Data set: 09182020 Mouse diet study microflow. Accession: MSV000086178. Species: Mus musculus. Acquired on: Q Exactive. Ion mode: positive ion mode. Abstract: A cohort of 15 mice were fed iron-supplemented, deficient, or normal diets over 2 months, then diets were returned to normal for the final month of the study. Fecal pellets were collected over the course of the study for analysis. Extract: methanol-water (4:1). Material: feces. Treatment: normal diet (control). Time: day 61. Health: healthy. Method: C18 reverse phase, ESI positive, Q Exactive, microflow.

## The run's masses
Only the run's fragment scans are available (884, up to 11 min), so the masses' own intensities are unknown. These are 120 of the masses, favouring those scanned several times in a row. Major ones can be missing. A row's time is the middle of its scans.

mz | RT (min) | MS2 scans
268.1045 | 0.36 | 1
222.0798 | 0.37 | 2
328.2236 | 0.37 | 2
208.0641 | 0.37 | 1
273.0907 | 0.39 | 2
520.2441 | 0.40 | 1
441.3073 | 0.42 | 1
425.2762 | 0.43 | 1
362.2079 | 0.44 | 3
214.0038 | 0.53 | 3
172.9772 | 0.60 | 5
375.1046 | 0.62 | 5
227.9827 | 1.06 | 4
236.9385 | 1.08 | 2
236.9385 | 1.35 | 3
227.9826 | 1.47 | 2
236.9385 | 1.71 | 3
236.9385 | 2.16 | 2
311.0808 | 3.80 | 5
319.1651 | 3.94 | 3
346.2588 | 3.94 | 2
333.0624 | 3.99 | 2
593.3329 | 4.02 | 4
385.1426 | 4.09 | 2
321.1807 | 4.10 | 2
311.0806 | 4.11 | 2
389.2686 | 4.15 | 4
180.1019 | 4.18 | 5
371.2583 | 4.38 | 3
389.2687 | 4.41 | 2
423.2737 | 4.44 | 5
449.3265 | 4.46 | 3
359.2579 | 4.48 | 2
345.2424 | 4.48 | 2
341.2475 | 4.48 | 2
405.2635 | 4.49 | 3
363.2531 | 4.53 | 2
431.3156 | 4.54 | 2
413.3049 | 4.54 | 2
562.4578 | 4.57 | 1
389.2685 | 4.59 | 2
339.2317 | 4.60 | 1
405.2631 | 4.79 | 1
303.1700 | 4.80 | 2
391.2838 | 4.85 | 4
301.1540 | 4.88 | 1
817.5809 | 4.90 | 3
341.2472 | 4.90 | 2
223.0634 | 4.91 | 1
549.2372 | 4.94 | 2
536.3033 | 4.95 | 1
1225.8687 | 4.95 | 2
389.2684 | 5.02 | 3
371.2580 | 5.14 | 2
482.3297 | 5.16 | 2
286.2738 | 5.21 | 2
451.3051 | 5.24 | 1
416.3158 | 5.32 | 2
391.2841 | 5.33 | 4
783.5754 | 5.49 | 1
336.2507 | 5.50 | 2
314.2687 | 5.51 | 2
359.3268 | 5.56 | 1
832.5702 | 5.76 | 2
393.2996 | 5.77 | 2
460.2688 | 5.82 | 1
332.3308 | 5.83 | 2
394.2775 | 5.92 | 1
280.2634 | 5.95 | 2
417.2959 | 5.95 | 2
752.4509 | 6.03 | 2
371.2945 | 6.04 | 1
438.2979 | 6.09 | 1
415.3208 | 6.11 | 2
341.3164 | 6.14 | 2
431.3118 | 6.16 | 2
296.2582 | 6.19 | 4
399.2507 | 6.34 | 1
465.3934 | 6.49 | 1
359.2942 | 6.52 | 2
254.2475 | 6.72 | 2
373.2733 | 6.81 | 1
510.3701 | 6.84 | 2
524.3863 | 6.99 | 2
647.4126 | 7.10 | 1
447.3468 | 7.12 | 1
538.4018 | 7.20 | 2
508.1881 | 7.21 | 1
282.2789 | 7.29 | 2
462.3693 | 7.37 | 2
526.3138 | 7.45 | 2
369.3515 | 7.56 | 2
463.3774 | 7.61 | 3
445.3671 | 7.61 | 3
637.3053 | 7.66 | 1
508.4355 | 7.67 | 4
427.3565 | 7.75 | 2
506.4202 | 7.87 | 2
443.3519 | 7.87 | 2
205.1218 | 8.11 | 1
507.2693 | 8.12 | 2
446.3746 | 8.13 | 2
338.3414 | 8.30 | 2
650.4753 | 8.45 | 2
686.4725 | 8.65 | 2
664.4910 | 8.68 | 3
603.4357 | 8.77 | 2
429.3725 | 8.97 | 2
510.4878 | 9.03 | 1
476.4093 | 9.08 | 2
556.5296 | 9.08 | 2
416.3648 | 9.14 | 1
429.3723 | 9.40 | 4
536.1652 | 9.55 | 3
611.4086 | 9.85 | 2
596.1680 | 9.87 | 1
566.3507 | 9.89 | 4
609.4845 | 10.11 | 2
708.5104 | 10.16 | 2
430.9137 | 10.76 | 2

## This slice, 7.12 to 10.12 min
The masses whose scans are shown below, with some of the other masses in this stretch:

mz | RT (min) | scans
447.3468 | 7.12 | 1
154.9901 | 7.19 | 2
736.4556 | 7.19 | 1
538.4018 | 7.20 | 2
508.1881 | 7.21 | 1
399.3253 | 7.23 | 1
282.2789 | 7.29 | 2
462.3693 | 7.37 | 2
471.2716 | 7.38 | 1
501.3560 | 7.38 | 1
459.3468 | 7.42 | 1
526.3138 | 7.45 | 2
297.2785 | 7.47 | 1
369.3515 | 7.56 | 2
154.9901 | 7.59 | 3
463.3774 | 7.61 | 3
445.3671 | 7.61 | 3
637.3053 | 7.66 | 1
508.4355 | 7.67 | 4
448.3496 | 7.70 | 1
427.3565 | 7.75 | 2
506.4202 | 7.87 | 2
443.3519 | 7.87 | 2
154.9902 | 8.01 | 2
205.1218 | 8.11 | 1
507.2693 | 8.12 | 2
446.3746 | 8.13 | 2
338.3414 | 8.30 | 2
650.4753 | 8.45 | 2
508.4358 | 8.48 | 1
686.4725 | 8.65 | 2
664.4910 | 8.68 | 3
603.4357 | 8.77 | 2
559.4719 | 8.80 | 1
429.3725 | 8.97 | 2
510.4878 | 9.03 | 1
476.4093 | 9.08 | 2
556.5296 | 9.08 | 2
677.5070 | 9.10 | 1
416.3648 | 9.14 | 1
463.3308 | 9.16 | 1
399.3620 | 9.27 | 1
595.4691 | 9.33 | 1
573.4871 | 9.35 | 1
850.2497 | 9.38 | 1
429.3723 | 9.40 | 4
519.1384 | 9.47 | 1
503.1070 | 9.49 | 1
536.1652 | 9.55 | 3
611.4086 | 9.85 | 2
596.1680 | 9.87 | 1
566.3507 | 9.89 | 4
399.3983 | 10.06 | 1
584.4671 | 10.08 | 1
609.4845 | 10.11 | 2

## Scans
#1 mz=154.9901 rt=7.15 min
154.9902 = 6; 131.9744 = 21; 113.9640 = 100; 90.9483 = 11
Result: Probably not a sample metabolite as such: iron adduct ion, FeC4H7N2O+.

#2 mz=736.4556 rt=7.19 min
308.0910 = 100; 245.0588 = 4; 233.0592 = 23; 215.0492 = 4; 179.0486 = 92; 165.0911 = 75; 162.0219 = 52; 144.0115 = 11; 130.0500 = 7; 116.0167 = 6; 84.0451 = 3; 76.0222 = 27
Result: The ion is C39H66N3O8S+.

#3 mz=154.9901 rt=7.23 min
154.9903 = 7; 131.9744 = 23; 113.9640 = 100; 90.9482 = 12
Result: Reads as inorganic or metal-containing ion.

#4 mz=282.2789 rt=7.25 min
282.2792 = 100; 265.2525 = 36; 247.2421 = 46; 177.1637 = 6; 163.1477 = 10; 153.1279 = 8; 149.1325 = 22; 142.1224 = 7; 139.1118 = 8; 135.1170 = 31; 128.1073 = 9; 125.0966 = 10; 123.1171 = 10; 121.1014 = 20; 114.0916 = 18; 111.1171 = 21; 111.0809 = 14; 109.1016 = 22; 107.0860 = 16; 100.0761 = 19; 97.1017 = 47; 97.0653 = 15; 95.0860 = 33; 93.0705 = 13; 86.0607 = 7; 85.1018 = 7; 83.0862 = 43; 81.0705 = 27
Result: The ion is C18H36NO+. May be an in-source fragment.

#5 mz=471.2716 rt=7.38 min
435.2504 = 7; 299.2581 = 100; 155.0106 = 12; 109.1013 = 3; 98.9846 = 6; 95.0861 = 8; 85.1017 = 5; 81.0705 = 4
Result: [M+H]+ of LPG 15:0, C21H43O9P.

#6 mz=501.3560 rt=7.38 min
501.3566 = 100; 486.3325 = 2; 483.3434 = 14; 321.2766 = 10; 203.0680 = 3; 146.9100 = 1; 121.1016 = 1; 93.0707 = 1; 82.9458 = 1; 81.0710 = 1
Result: Ion C29H50NaO5+, likely [M+Na]+ of C29H50O5; structure open.

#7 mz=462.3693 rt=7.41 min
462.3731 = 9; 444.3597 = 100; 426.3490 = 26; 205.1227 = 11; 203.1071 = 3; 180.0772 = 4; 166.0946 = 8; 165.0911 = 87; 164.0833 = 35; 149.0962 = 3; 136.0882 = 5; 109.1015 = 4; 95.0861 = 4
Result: Losses from the precursor: H2O to 444.3597, 2 H2O to 426.3490. Candidate ion formulas, none certain: C27H48N3O3+ 0.74; C25H53NO4P+ 0.10. If right, neutral C27H47N3O3, [M+H]+. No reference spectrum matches.

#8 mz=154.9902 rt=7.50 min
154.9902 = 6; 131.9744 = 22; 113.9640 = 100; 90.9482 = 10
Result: Probably not a sample metabolite as such: iron adduct ion, FeC4H7N2O+.

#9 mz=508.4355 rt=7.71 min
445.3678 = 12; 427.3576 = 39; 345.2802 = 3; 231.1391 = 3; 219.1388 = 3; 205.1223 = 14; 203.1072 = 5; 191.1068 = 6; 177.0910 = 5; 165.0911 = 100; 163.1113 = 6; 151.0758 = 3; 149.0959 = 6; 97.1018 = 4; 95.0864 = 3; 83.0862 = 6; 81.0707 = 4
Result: Ion C31H58NO4+, likely [M+NH4]+ of C31H54O4; structure open.

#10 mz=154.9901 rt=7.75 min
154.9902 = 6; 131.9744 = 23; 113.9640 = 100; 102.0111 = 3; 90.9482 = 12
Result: Probably not a sample metabolite as such: iron adduct ion, FeC4H7N2O+.

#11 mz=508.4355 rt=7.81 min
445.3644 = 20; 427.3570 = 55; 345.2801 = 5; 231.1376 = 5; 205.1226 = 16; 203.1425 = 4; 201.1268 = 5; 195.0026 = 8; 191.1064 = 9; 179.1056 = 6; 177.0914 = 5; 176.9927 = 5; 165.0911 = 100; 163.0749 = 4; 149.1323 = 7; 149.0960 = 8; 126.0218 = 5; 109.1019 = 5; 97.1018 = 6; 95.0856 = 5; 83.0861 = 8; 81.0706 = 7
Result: Assigned product ions: 427.3570 C29H47O2+, 205.1226 C13H17O2+, 191.1064 C12H15O2+, 165.0911 C10H13O2+, 149.0960 C10H13O+, 83.0861 C6H11+. Tentative composition C31H58NO4+.

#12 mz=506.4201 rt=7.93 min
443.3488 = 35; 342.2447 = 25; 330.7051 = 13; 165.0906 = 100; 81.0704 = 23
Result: Tentative composition C31H56NO4+. A better scan would help confirm this.

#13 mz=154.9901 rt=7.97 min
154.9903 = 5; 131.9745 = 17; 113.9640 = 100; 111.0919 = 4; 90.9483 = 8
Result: Probably not a sample metabolite as such: iron adduct ion, FeC4H7N2O+.

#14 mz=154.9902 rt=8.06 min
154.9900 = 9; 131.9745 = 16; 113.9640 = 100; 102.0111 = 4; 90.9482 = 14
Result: Reads as inorganic or metal-containing ion.

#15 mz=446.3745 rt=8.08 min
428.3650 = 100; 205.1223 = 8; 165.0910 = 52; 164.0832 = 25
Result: Losses from the precursor: H2O to 428.3650. Candidate ion formulas, none certain: C27H48N3O2+ 0.86. If right, neutral C27H47N3O2, [M+H]+. If C27H48N3O2+: assigned ions: 428.3650 C27H46N3O+, 205.1223 C13H17O2+, 165.0910 C10H13O2+. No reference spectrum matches.

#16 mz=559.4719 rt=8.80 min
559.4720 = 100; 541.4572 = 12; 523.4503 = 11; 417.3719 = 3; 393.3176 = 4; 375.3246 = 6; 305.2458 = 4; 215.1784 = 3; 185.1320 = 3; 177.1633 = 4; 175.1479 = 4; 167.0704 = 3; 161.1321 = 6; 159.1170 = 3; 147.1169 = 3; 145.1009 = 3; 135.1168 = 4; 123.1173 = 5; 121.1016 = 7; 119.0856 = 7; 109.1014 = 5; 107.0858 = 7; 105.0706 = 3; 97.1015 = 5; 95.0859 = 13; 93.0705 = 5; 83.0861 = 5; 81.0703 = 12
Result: The ion is C36H63O4+. Likely class: Fatty Acyls.

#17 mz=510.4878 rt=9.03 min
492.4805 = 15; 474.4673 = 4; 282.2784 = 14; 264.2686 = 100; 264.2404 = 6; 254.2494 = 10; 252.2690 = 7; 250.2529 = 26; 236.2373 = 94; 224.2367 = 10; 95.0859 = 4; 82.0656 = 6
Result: [M+H]+ of Cer 32:1;O2, C32H63NO3 (rule-based lipid annotation).

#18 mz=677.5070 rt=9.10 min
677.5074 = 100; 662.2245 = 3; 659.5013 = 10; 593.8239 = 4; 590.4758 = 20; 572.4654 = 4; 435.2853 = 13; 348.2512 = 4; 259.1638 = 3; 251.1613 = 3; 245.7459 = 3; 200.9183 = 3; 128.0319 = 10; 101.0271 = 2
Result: Ion C37H70N2NaO7+, likely [M+Na]+ of C37H70N2O7; structure open.
Chance of each structure for C37H70N2O7 [M+Na]+: CC(C)CCCCCCCCCCCC(=O)OC(CCCCCCCCCCCC(C)C)CC(=O)NCC(=O)NC(CO)C(=O)O: 0.50 | NAGlySer 15:0/17:0, CCCCCCCCCCCCCCC(=O)OC(CCCCCCCC)CCCCCCCC(=O)NCC(=O)NC(CO)C(=O)O: 0.11 | CCCC(C)CCCCCCCCCC(CC(=O)NCC(=O)NC(CO)C(=O)O)OC(=O)CCCCCCCCCCCC(C)C: 0.04 | none of these: 0.35

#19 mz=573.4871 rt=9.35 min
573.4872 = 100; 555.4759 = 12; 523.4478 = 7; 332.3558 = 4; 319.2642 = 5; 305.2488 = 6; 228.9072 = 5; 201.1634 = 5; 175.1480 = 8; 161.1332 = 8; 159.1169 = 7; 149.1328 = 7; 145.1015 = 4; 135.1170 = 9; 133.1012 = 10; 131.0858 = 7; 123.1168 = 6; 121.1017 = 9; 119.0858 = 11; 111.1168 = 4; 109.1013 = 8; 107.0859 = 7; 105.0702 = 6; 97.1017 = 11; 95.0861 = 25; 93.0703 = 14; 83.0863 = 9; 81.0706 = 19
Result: Peaks explained: 555.4759 C37H63O3+, 119.0858 C9H11+, 97.1017 C7H13+, 95.0861 C7H11+, 93.0703 C7H9+, 81.0706 C6H9+. The ion is C37H65O4+.

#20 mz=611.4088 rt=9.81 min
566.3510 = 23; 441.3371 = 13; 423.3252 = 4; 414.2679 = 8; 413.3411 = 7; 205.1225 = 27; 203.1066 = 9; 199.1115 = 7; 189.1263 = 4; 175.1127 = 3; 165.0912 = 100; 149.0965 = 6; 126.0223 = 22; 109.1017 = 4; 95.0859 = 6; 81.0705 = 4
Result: Losses from the precursor: C2H7N to 566.3510. By mass alone: 149.0965 C10H13O+, 95.0859 C7H11+. No formula scored well. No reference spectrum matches.

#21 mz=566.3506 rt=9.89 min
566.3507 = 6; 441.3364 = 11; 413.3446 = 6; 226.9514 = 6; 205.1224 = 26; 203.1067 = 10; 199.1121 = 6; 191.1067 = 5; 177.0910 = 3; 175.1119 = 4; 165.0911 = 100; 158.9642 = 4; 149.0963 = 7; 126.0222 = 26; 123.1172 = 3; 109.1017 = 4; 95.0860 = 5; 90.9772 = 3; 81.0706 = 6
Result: Tentative composition C31H52NO6S+.

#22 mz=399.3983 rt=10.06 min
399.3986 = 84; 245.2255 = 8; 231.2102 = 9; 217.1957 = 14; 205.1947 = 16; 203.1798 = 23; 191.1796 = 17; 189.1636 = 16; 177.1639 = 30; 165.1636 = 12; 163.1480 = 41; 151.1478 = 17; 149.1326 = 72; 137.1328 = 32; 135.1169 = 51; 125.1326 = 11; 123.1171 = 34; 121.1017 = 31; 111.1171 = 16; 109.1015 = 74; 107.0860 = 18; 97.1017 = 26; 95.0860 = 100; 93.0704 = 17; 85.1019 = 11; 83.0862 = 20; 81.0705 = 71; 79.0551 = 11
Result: The ion is C29H51+.

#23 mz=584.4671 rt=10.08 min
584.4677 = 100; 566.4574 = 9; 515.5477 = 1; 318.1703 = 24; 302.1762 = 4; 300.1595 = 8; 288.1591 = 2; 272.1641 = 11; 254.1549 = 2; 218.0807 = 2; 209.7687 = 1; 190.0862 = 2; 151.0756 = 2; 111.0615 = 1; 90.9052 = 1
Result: Tentative composition C37H62NO4+.

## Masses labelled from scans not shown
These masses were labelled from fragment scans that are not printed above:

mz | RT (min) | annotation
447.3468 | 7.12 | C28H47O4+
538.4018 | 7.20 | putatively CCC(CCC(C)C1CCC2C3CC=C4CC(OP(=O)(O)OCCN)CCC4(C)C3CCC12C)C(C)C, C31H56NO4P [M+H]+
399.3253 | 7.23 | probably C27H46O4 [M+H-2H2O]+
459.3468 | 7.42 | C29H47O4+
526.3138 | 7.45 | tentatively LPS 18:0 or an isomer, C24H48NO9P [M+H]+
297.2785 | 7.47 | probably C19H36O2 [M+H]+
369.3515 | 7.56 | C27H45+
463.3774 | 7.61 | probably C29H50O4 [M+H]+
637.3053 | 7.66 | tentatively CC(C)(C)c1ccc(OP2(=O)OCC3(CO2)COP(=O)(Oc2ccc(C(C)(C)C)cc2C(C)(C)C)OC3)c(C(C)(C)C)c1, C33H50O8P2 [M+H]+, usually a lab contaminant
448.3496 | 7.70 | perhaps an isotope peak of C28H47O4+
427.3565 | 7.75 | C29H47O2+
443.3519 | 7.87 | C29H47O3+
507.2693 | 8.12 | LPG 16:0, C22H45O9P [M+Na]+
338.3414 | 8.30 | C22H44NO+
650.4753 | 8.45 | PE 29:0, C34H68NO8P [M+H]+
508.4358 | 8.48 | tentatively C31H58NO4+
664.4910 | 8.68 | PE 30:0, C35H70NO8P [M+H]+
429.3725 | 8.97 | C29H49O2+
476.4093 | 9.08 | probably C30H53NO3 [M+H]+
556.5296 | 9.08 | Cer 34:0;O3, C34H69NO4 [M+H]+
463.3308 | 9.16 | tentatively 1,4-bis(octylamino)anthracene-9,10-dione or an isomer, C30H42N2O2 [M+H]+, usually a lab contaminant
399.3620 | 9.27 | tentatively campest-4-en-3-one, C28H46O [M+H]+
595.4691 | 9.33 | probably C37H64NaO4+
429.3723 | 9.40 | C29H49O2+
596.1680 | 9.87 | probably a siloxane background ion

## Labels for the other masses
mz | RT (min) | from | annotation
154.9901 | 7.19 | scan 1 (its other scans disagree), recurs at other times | probably an iron adduct ion (perhaps background, or a peak's tail)
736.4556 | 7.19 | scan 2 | C39H66N3O8S+
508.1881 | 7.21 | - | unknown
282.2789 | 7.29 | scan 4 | C18H36NO+
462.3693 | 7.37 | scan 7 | unknown
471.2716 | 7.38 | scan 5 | LPG 15:0, C21H43O9P [M+H]+
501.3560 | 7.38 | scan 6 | probably C29H50O5 [M+Na]+
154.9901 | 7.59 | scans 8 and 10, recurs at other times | probably an iron adduct ion (perhaps background, or a peak's tail)
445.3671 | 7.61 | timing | probably [M+H-H2O]+ of the molecule that gives 463.3774 (C29H50O4)
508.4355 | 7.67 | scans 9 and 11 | probably C31H54O4 [M+NH4]+
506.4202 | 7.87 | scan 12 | tentatively C31H56NO4+
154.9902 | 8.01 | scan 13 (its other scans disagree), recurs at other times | probably an iron adduct ion (perhaps background, or a peak's tail)
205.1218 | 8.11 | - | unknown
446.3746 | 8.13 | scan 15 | unknown
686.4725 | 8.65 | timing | probably [M+Na]+ of the molecule that gives 664.4910 (PE 30:0)
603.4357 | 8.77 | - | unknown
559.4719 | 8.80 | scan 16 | C36H63O4+
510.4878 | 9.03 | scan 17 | Cer 32:1;O2, C32H63NO3 [M+H]+
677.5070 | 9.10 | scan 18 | probably C37H70N2O7 [M+Na]+
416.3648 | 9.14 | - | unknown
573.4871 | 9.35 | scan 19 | C37H65O4+
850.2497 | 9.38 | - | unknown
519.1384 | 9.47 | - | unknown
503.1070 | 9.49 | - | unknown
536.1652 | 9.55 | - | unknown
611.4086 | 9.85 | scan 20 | unknown
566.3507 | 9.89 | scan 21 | tentatively C31H52NO6S+
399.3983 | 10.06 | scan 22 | C29H51+
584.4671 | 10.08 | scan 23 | tentatively C37H62NO4+
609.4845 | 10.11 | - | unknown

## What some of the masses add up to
- At 7.61 min, 2 masses probably come from one molecule, C29H50O4: 463.3774 [M+H]+ and 445.3671 [M+H-H2O]+.
- At 8.68 min, 2 masses probably come from one molecule, PE 30:0 (C35H70NO8P): 664.4910 [M+H]+ and 686.4725 [M+Na]+.